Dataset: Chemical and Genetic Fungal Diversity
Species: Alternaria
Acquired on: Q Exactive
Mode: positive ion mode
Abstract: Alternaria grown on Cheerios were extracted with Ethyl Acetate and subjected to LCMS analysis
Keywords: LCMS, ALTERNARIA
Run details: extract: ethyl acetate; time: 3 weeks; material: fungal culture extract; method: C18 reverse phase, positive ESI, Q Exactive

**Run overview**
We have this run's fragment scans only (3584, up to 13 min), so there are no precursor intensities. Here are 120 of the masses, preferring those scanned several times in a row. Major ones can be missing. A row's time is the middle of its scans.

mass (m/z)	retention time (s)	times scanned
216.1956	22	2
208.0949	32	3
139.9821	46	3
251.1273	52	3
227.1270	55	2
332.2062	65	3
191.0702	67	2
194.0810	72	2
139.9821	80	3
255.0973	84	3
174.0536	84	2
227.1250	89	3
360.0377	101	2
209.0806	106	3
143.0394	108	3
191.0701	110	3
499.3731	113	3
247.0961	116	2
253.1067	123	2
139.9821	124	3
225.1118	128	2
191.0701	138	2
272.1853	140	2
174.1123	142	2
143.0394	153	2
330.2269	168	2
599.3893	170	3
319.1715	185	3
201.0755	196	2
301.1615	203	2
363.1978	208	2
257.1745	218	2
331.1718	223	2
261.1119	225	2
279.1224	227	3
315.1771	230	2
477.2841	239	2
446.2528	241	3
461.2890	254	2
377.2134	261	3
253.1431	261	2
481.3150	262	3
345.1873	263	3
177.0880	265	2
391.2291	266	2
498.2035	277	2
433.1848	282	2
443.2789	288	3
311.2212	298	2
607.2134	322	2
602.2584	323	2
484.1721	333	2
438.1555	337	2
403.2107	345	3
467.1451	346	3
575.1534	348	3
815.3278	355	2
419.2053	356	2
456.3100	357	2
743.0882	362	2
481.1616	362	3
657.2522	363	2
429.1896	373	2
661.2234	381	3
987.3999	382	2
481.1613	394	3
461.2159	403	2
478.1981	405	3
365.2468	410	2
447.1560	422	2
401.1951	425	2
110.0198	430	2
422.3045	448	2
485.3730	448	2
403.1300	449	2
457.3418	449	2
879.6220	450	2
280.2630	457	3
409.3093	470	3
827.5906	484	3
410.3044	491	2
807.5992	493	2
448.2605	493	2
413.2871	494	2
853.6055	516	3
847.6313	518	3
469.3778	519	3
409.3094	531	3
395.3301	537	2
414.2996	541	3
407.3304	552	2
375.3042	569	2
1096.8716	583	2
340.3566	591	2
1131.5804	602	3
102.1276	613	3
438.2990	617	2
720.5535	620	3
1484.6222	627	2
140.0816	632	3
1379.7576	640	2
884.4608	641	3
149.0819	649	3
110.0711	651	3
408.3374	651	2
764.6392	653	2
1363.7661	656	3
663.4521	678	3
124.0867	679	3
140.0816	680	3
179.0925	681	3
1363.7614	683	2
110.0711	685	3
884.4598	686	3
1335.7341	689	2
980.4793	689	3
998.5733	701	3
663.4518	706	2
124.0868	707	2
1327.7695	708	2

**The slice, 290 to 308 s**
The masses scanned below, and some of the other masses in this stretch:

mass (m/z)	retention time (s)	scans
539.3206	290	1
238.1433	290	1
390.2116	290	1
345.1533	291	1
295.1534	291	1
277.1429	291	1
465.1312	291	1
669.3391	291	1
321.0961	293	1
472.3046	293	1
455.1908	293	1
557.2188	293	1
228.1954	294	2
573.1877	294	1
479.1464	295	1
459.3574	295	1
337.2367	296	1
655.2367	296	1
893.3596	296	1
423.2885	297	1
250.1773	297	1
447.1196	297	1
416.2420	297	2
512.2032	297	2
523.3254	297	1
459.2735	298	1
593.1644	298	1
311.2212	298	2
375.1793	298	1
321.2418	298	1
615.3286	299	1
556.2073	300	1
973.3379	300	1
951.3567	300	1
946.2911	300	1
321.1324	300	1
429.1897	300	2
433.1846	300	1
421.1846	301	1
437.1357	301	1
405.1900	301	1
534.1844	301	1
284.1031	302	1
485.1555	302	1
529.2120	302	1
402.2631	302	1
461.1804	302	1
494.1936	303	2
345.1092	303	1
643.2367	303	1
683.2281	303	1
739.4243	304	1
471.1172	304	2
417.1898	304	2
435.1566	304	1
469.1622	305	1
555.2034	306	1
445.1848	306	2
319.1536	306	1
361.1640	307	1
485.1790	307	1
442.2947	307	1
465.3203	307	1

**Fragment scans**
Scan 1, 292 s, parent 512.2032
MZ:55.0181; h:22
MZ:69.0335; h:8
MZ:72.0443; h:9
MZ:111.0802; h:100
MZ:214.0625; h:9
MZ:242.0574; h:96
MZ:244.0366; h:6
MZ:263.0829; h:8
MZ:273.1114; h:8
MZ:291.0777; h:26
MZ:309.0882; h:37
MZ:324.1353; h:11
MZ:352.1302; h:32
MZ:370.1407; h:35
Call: Candidate ion formulas, none certain: C24H35NO9P+, score 0.77; C29H31NNaO6+, score 0.12. Top candidate: [M+H]+ of C24H34NO9P. Assuming C24H35NO9P+: peaks explained: 370.1407 C17H25NO6P+, 352.1302 C17H23NO5P+, 324.1353 C16H23NO4P+, 309.0882 C15H18O5P+, 291.0777 C15H16O4P+, 273.1114 C16H17O4+, 263.0829 C14H16O3P+, 244.0366 C9H11NO5P+, 242.0574 C10H13NO4P+, 214.0625 C9H13NO3P+, 111.0802 C7H11O+, 72.0443 C3H6NO+, 69.0335 C4H5O+, 55.0181 C3H3O+. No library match.

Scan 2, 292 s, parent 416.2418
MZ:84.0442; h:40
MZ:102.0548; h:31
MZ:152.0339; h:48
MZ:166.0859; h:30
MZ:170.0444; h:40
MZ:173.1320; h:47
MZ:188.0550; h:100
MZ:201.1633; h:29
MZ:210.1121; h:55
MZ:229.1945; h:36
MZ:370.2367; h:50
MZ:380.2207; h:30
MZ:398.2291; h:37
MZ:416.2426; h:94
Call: Likely formula C24H33NO5 ([M+H]+, ion C24H34NO5+).
Peak formulas, by exact mass:
- m/z 84.0442 C4H6NO+
- m/z 102.0548 C4H8NO2+
- m/z 152.0339 C7H6NO3+
- m/z 166.0859 C9H12NO2+
- m/z 170.0444 C7H8NO4+
- m/z 173.1320 C13H17+
- m/z 188.0550 C7H10NO5+
- m/z 201.1633 C15H21+
- m/z 210.1121 C11H16NO3+
- m/z 229.1945 C17H25+
- m/z 370.2367 C23H32NO3+ (loss of CH2O2)
- m/z 380.2207 C24H30NO3+ (loss of 2 H2O)
- m/z 416.2426 C24H34NO5+ (precursor)

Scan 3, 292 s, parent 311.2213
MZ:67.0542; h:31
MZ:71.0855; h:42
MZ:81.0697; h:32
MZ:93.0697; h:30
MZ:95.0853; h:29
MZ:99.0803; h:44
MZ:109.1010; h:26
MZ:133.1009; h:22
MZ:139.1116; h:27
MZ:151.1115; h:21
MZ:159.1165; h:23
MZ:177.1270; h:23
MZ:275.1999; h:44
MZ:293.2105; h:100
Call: The ion is C18H31O4+.
Peak formulas, by exact mass:
- m/z 67.0542 C5H7+
- m/z 71.0855 C5H11+
- m/z 81.0697 C6H9+
- m/z 93.0697 C7H9+
- m/z 95.0853 C7H11+
- m/z 99.0803 C6H11O+
- m/z 109.1010 C8H13+
- m/z 133.1009 C10H13+
- m/z 139.1116 C9H15O+
- m/z 151.1115 C10H15O+
- m/z 159.1165 C12H15+
- m/z 177.1270 C12H17O+
- m/z 275.1999 C18H27O2+ (loss of 2 H2O)
- m/z 293.2105 C18H29O3+ (loss of H2O)

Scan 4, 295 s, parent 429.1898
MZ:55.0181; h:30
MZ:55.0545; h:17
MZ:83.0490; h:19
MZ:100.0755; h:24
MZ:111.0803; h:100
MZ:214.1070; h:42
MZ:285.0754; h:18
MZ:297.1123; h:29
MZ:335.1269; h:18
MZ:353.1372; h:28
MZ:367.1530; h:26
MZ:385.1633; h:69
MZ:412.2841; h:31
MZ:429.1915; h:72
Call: Likely formula C24H28O7 ([M+H]+, ion C24H29O7+).
Peak formulas, by exact mass:
- m/z 55.0181 C3H3O+
- m/z 55.0545 C4H7+
- m/z 83.0490 C5H7O+
- m/z 111.0803 C7H11O+
- m/z 285.0754 C16H13O5+
- m/z 297.1123 C18H17O4+
- m/z 335.1269 C21H19O4+
- m/z 353.1372 C21H21O5+ (loss of C3H8O2)
- m/z 367.1530 C22H23O5+ (loss of C2H6O2)
- m/z 385.1633 C22H25O6+ (loss of C2H4O)
- m/z 429.1915 C24H29O7+ (precursor)

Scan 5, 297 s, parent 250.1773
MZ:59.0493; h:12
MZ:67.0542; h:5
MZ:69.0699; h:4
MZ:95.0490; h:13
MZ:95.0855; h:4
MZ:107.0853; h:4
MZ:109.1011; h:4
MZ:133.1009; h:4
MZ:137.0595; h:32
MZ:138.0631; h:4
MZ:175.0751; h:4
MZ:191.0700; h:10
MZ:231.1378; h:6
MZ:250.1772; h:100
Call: The ion is C13H25NNaO2+. This ion alone may not settle the call.

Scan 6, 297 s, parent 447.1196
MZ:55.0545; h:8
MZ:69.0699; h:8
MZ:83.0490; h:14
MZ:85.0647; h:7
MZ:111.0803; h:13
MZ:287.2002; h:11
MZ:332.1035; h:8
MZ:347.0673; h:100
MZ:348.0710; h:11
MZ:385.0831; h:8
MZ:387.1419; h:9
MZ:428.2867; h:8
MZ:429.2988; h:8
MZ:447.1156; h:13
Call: Low-mass fragments fit 111.0803 C7H11O+, 85.0647 C5H9O+, 83.0490 C5H7O+, 69.0699 C5H9+, 55.0545 C4H7+. No confident formula. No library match.

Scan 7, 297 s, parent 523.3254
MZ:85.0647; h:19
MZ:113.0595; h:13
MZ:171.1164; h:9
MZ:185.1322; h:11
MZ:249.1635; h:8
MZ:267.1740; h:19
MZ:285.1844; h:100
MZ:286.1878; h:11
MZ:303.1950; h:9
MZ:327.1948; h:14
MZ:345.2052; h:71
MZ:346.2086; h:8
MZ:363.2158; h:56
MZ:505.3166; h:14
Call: Likely formula C29H46O8 ([M+H]+, ion C29H47O8+).
Peak formulas, by exact mass:
- m/z 85.0647 C5H9O+
- m/z 113.0595 C6H9O2+
- m/z 171.1164 C13H15+
- m/z 185.1322 C14H17+
- m/z 249.1635 C19H21+
- m/z 267.1740 C19H23O+
- m/z 285.1844 C19H25O2+
- m/z 303.1950 C19H27O3+
- m/z 345.2052 C21H29O4+
- m/z 363.2158 C21H31O5+
- m/z 505.3166 C29H45O7+ (loss of H2O)

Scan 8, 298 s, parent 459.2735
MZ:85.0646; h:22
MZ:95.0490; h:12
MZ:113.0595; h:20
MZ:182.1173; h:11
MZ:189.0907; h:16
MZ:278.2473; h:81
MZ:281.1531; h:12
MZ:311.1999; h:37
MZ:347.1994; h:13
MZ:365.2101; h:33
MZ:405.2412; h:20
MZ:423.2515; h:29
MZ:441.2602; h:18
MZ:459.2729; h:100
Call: Likely formula C27H38O6 ([M+H]+, ion C27H39O6+).
Peak formulas, by exact mass:
- m/z 85.0646 C5H9O+
- m/z 95.0490 C6H7O+
- m/z 113.0595 C6H9O2+
- m/z 189.0907 C12H13O2+
- m/z 281.1531 C19H21O2+
- m/z 311.1999 C21H27O2+
- m/z 347.1994 C24H27O2+
- m/z 365.2101 C24H29O3+
- m/z 405.2412 C27H33O3+ (loss of 3 H2O)
- m/z 423.2515 C27H35O4+ (loss of 2 H2O)
- m/z 459.2729 C27H39O6+ (precursor)

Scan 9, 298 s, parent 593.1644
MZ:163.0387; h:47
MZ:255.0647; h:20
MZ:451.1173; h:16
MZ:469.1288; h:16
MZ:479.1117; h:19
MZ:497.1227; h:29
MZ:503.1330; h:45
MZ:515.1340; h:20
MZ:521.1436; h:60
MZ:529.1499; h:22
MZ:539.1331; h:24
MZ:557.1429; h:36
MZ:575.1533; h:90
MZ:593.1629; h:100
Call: The ion is C31H29O12+.
Peak formulas, by exact mass:
- m/z 163.0387 C9H7O3+
- m/z 255.0647 C15H11O4+
- m/z 451.1173 C28H19O6+
- m/z 469.1288 C28H21O7+
- m/z 479.1117 C29H19O7+
- m/z 497.1227 C29H21O8+
- m/z 503.1330 C28H23O9+ (loss of C3H6O3)
- m/z 515.1340 C29H23O9+ (loss of C2H6O3)
- m/z 521.1436 C28H25O10+ (loss of C3H4O2)
- m/z 529.1499 C30H25O9+ (loss of CH2O2 + H2O)
- m/z 539.1331 C31H23O9+ (loss of 3 H2O)
- m/z 557.1429 C31H25O10+ (loss of 2 H2O)
- m/z 575.1533 C31H27O11+ (loss of H2O)
- m/z 593.1629 C31H29O12+ (precursor)

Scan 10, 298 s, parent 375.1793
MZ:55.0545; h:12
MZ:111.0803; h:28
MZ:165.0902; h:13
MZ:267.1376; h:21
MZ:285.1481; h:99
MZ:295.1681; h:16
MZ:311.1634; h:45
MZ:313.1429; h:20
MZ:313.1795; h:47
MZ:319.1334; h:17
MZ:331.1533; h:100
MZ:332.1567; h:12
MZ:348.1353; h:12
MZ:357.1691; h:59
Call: The ion is C21H27O6+.
Peak formulas, by exact mass:
- m/z 55.0545 C4H7+
- m/z 111.0803 C7H11O+
- m/z 165.0902 C10H13O2+
- m/z 267.1376 C18H19O2+
- m/z 285.1481 C18H21O3+ (loss of C3H6O3)
- m/z 295.1681 C20H23O2+ (loss of CH4O4)
- m/z 311.1634 C20H23O3+ (loss of CH2O2 + H2O)
- m/z 313.1429 C19H21O4+ (loss of C2H6O2)
- m/z 313.1795 C20H25O3+ (loss of CH2O3)
- m/z 331.1533 C19H23O5+ (loss of C2H4O)
- m/z 357.1691 C21H25O5+ (loss of H2O)

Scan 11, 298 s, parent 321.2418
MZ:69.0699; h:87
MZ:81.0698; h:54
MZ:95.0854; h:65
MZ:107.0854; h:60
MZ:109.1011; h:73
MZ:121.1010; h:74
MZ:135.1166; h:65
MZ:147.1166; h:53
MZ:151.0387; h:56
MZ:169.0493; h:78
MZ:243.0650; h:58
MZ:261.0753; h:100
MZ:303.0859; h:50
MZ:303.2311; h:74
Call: The ion is C20H33O3+.
Peak formulas, by exact mass:
- m/z 69.0699 C5H9+
- m/z 81.0698 C6H9+
- m/z 95.0854 C7H11+
- m/z 107.0854 C8H11+
- m/z 109.1011 C8H13+
- m/z 121.1010 C9H13+
- m/z 135.1166 C10H15+
- m/z 147.1166 C11H15+
- m/z 151.0387 C8H7O3+
- m/z 303.2311 C20H31O2+ (loss of H2O)

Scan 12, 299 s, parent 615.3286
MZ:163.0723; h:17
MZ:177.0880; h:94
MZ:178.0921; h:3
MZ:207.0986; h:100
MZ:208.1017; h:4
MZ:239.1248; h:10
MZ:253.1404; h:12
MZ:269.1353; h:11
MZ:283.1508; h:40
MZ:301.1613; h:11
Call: Candidate ion formulas, none certain: C36H48NaO7+, score 0.24. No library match.

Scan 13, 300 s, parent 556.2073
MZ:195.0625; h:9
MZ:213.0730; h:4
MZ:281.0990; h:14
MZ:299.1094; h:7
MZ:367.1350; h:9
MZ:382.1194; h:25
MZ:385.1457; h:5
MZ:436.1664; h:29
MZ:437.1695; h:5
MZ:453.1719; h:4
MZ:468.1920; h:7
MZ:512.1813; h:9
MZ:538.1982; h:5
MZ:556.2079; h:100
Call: Losses from the precursor: H2O to 538.1982. Candidate ion formulas, none certain: C26H35N3NaO7S+, score 0.30. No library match.

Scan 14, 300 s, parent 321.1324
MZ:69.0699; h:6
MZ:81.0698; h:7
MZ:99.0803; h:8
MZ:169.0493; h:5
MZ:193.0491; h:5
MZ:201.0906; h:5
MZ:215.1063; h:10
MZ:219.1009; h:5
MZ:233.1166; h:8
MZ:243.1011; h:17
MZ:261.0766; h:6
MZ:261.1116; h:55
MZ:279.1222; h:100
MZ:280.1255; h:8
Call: Likely formula C17H20O6 ([M+H]+, ion C17H21O6+).
Peak formulas, by exact mass:
- m/z 69.0699 C5H9+
- m/z 81.0698 C6H9+
- m/z 99.0803 C6H11O+
- m/z 169.0493 C8H9O4+
- m/z 193.0491 C10H9O4+
- m/z 201.0906 C13H13O2+
- m/z 215.1063 C14H15O2+
- m/z 219.1009 C13H15O3+
- m/z 233.1166 C14H17O3+ (loss of C3H4O3)
- m/z 243.1011 C15H15O3+ (loss of C2H6O3)
- m/z 261.1116 C15H17O4+ (loss of C2H4O2)
- m/z 279.1222 C15H19O5+ (loss of C2H2O)

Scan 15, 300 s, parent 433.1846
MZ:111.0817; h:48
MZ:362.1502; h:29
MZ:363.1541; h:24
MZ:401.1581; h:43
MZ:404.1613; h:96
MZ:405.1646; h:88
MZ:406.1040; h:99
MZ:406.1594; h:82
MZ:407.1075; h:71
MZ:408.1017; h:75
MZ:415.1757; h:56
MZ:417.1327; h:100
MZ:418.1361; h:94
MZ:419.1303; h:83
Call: The ion is C23H29O8+. A better scan would help confirm this.

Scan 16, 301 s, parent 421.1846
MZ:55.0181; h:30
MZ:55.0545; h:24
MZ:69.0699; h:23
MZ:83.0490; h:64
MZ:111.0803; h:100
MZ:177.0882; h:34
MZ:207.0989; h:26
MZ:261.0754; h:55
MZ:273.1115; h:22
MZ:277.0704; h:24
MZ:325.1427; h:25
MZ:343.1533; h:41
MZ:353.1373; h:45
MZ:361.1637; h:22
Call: Likely formula C22H28O8 ([M+H]+, ion C22H29O8+).
Peak formulas, by exact mass:
- m/z 55.0181 C3H3O+
- m/z 55.0545 C4H7+
- m/z 69.0699 C5H9+
- m/z 83.0490 C5H7O+
- m/z 111.0803 C7H11O+
- m/z 261.0754 C14H13O5+
- m/z 273.1115 C16H17O4+
- m/z 277.0704 C14H13O6+
- m/z 325.1427 C20H21O4+
- m/z 343.1533 C20H23O5+ (loss of C2H6O3)
- m/z 353.1373 C21H21O5+
- m/z 361.1637 C20H25O6+ (loss of C2H4O2)

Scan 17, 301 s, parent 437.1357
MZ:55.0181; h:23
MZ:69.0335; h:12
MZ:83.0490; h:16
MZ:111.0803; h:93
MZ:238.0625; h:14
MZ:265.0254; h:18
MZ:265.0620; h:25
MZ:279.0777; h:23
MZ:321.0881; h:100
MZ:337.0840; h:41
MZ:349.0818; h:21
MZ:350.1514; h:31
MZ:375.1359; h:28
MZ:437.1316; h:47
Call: Low-mass fragments fit 111.0803 C7H11O+, 83.0490 C5H7O+, 69.0335 C4H5O+, 55.0181 C3H3O+. Candidate ion formulas, none certain: C22H26ClO7+, score 0.24. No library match.

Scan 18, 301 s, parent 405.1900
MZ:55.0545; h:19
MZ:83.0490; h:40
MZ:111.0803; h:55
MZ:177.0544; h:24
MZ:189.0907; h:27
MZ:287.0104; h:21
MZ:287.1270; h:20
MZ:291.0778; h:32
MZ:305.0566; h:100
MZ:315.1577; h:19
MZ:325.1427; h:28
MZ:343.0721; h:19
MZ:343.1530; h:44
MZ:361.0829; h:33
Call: Likely formula C22H28O7 ([M+H]+, ion C22H29O7+).
Peak formulas, by exact mass:
- m/z 55.0545 C4H7+
- m/z 83.0490 C5H7O+
- m/z 111.0803 C7H11O+
- m/z 177.0544 C10H9O3+
- m/z 189.0907 C12H13O2+
- m/z 287.1270 C17H19O4+
- m/z 315.1577 C19H23O4+ (loss of C3H6O3)
- m/z 325.1427 C20H21O4+
- m/z 343.1530 C20H23O5+ (loss of C2H6O2)

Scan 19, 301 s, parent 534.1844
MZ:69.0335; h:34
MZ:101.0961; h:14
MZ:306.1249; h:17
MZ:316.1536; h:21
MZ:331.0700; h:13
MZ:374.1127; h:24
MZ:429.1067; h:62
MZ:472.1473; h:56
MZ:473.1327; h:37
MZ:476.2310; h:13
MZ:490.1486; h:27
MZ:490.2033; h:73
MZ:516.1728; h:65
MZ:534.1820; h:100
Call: Losses from the precursor: H2O to 516.1728. Low-mass fragments fit 101.0961 C6H13O+, 69.0335 C4H5O+. No confident formula. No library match.

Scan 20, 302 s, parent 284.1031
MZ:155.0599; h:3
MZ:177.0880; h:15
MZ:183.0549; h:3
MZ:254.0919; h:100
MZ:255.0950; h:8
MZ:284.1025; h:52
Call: Losses from the precursor: CH2O to 254.0919. Candidate ion formulas, none certain: C15H14N3O3+, score 0.65. Top candidate: [M+H]+ of C15H13N3O3. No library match.

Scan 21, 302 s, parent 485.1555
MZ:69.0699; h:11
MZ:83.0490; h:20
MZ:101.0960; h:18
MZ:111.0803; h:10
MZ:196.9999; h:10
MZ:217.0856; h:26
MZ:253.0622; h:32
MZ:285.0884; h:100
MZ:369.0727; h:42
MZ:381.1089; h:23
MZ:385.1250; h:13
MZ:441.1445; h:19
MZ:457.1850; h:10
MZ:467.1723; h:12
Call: Low-mass fragments fit 111.0803 C7H11O+, 101.0960 C6H13O+, 83.0490 C5H7O+, 69.0699 C5H9+. No confident formula. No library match.

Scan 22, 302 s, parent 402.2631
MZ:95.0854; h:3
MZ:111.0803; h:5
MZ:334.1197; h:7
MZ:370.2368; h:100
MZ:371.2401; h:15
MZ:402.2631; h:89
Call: Likely formula C24H35NO4 ([M+H]+, ion C24H36NO4+).
Peak formulas, by exact mass:
- m/z 111.0803 C7H11O+
- m/z 370.2368 C23H32NO3+ (loss of CH4O)
- m/z 402.2631 C24H36NO4+ (precursor)

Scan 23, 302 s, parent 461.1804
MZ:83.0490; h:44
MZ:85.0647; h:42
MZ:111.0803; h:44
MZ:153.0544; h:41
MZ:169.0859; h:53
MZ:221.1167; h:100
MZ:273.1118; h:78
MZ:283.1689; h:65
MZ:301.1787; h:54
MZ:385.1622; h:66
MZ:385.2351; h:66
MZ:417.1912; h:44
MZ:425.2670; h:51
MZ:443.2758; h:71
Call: Tentative composition C24H29O9+.
Peak formulas, by exact mass:
- m/z 83.0490 C5H7O+
- m/z 85.0647 C5H9O+
- m/z 111.0803 C7H11O+
- m/z 153.0544 C8H9O3+
- m/z 169.0859 C9H13O3+
- m/z 221.1167 C13H17O3+
- m/z 273.1118 C16H17O4+
- m/z 283.1689 C19H23O2+
- m/z 301.1787 C19H25O3+
- m/z 417.1912 C23H29O7+ (loss of CO2)

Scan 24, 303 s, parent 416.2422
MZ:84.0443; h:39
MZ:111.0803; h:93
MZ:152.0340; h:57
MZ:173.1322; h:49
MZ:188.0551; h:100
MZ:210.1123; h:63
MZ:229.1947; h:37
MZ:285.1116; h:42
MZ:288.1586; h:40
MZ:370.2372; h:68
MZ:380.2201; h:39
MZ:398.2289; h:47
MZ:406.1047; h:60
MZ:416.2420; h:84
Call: Likely formula C24H33NO5 ([M+H]+, ion C24H34NO5+).
Peak formulas, by exact mass:
- m/z 84.0443 C4H6NO+
- m/z 111.0803 C7H11O+
- m/z 152.0340 C7H6NO3+
- m/z 173.1322 C13H17+
- m/z 188.0551 C7H10NO5+
- m/z 210.1123 C11H16NO3+
- m/z 229.1947 C17H25+
- m/z 285.1116 C17H17O4+
- m/z 288.1586 C17H22NO3+
- m/z 370.2372 C23H32NO3+ (loss of CH2O2)
- m/z 380.2201 C24H30NO3+ (loss of 2 H2O)
- m/z 416.2420 C24H34NO5+ (precursor)

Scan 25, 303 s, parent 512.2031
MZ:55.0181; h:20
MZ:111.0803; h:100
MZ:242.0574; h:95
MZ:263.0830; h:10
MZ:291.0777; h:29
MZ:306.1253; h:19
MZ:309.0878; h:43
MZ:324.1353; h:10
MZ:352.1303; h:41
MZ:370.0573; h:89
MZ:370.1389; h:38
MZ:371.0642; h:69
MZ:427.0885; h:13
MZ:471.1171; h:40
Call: Low-mass fragments fit 111.0803 C7H11O+, 55.0181 C3H3O+. No confident formula. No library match.

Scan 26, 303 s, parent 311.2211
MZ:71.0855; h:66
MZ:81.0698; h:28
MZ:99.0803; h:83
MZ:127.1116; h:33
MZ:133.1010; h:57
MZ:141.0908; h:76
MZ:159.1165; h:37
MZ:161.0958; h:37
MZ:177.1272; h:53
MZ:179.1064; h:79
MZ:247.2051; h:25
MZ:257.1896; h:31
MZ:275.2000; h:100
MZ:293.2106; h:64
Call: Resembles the [M+H]+ spectrum of FA 18:2;O (m/z 297.2424); the precursor differs by +O -H2. Ion C18H31O4+, neutral C18H30O4. The scaffold is a hypothesis.
Peak formulas, by exact mass:
- m/z 71.0855 C5H11+
- m/z 81.0698 C6H9+
- m/z 99.0803 C6H11O+
- m/z 127.1116 C8H15O+
- m/z 133.1010 C10H13+
- m/z 141.0908 C8H13O2+
- m/z 161.0958 C11H13O+
- m/z 177.1272 C12H17O+
- m/z 179.1064 C11H15O2+
- m/z 247.2051 C17H27O+ (loss of CH2O2 + H2O)
- m/z 257.1896 C18H25O+ (loss of 3 H2O)
- m/z 275.2000 C18H27O2+ (loss of 2 H2O)
- m/z 293.2106 C18H29O3+ (loss of H2O)

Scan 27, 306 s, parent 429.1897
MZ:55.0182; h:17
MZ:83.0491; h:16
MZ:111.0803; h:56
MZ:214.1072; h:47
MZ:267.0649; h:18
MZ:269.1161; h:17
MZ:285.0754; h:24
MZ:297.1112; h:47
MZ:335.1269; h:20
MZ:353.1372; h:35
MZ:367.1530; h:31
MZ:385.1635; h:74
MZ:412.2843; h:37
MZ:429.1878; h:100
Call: Likely formula C24H28O7 ([M+H]+, ion C24H29O7+).
Peak formulas, by exact mass:
- m/z 55.0182 C3H3O+
- m/z 83.0491 C5H7O+
- m/z 111.0803 C7H11O+
- m/z 267.0649 C16H11O4+
- m/z 269.1161 C17H17O3+
- m/z 285.0754 C16H13O5+
- m/z 297.1112 C18H17O4+
- m/z 335.1269 C21H19O4+
- m/z 353.1372 C21H21O5+ (loss of C3H8O2)
- m/z 367.1530 C22H23O5+ (loss of C2H6O2)
- m/z 385.1635 C22H25O6+ (loss of C2H4O)
- m/z 429.1878 C24H29O7+ (precursor)

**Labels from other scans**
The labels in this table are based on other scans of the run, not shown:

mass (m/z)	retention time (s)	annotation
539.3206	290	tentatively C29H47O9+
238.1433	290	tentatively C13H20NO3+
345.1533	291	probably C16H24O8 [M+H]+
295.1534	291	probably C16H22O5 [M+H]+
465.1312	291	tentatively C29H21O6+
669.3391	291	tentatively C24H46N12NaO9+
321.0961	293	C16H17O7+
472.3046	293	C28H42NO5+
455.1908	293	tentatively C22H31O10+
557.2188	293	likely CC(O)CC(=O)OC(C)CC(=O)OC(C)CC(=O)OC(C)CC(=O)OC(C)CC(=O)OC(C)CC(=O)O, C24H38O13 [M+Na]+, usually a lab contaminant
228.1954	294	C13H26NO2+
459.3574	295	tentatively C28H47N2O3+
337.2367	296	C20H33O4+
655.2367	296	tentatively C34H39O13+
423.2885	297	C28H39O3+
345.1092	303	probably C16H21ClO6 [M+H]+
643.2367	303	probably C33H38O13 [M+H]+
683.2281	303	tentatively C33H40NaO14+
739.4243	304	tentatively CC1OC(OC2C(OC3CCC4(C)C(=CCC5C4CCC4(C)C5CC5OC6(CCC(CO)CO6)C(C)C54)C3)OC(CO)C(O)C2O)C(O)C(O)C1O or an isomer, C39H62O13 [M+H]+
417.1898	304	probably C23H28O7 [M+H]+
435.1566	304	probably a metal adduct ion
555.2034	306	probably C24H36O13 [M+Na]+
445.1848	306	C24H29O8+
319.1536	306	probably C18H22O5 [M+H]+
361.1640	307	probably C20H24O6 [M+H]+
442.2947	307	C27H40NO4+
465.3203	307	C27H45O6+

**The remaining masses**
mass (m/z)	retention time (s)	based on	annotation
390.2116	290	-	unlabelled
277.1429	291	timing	probably [M+H-H2O]+ of the molecule that gives 295.1534 (C16H22O5)
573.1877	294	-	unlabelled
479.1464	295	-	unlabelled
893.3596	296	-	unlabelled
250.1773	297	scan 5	probably C13H25NNaO2+
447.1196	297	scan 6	unlabelled
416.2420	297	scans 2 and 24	probably C24H33NO5 [M+H]+
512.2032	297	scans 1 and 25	unlabelled
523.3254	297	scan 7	probably C29H46O8 [M+H]+
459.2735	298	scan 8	probably C27H38O6 [M+H]+
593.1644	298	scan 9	C31H29O12+
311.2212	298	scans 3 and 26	probably C18H30O4 [M+H]+
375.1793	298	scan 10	C21H27O6+
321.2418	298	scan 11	C20H33O3+
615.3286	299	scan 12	unlabelled
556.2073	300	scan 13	unlabelled
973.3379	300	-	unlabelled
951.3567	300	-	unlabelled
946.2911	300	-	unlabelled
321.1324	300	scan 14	probably C17H20O6 [M+H]+
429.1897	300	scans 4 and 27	probably C24H28O7 [M+H]+
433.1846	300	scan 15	probably C23H29O8+
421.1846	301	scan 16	probably C22H28O8 [M+H]+
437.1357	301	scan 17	unlabelled
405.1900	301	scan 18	probably C22H28O7 [M+H]+
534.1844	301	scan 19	unlabelled
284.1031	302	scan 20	unlabelled
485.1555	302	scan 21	unlabelled
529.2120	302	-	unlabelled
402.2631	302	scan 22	probably C24H35NO4 [M+H]+
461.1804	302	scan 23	tentatively C24H29O9+
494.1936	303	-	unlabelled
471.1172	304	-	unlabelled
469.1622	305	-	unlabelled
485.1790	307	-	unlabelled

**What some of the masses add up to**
- At 291 s, 2 masses probably come from one molecule, C16H22O5: 295.1534 [M+H]+ and 277.1429 [M+H-H2O]+.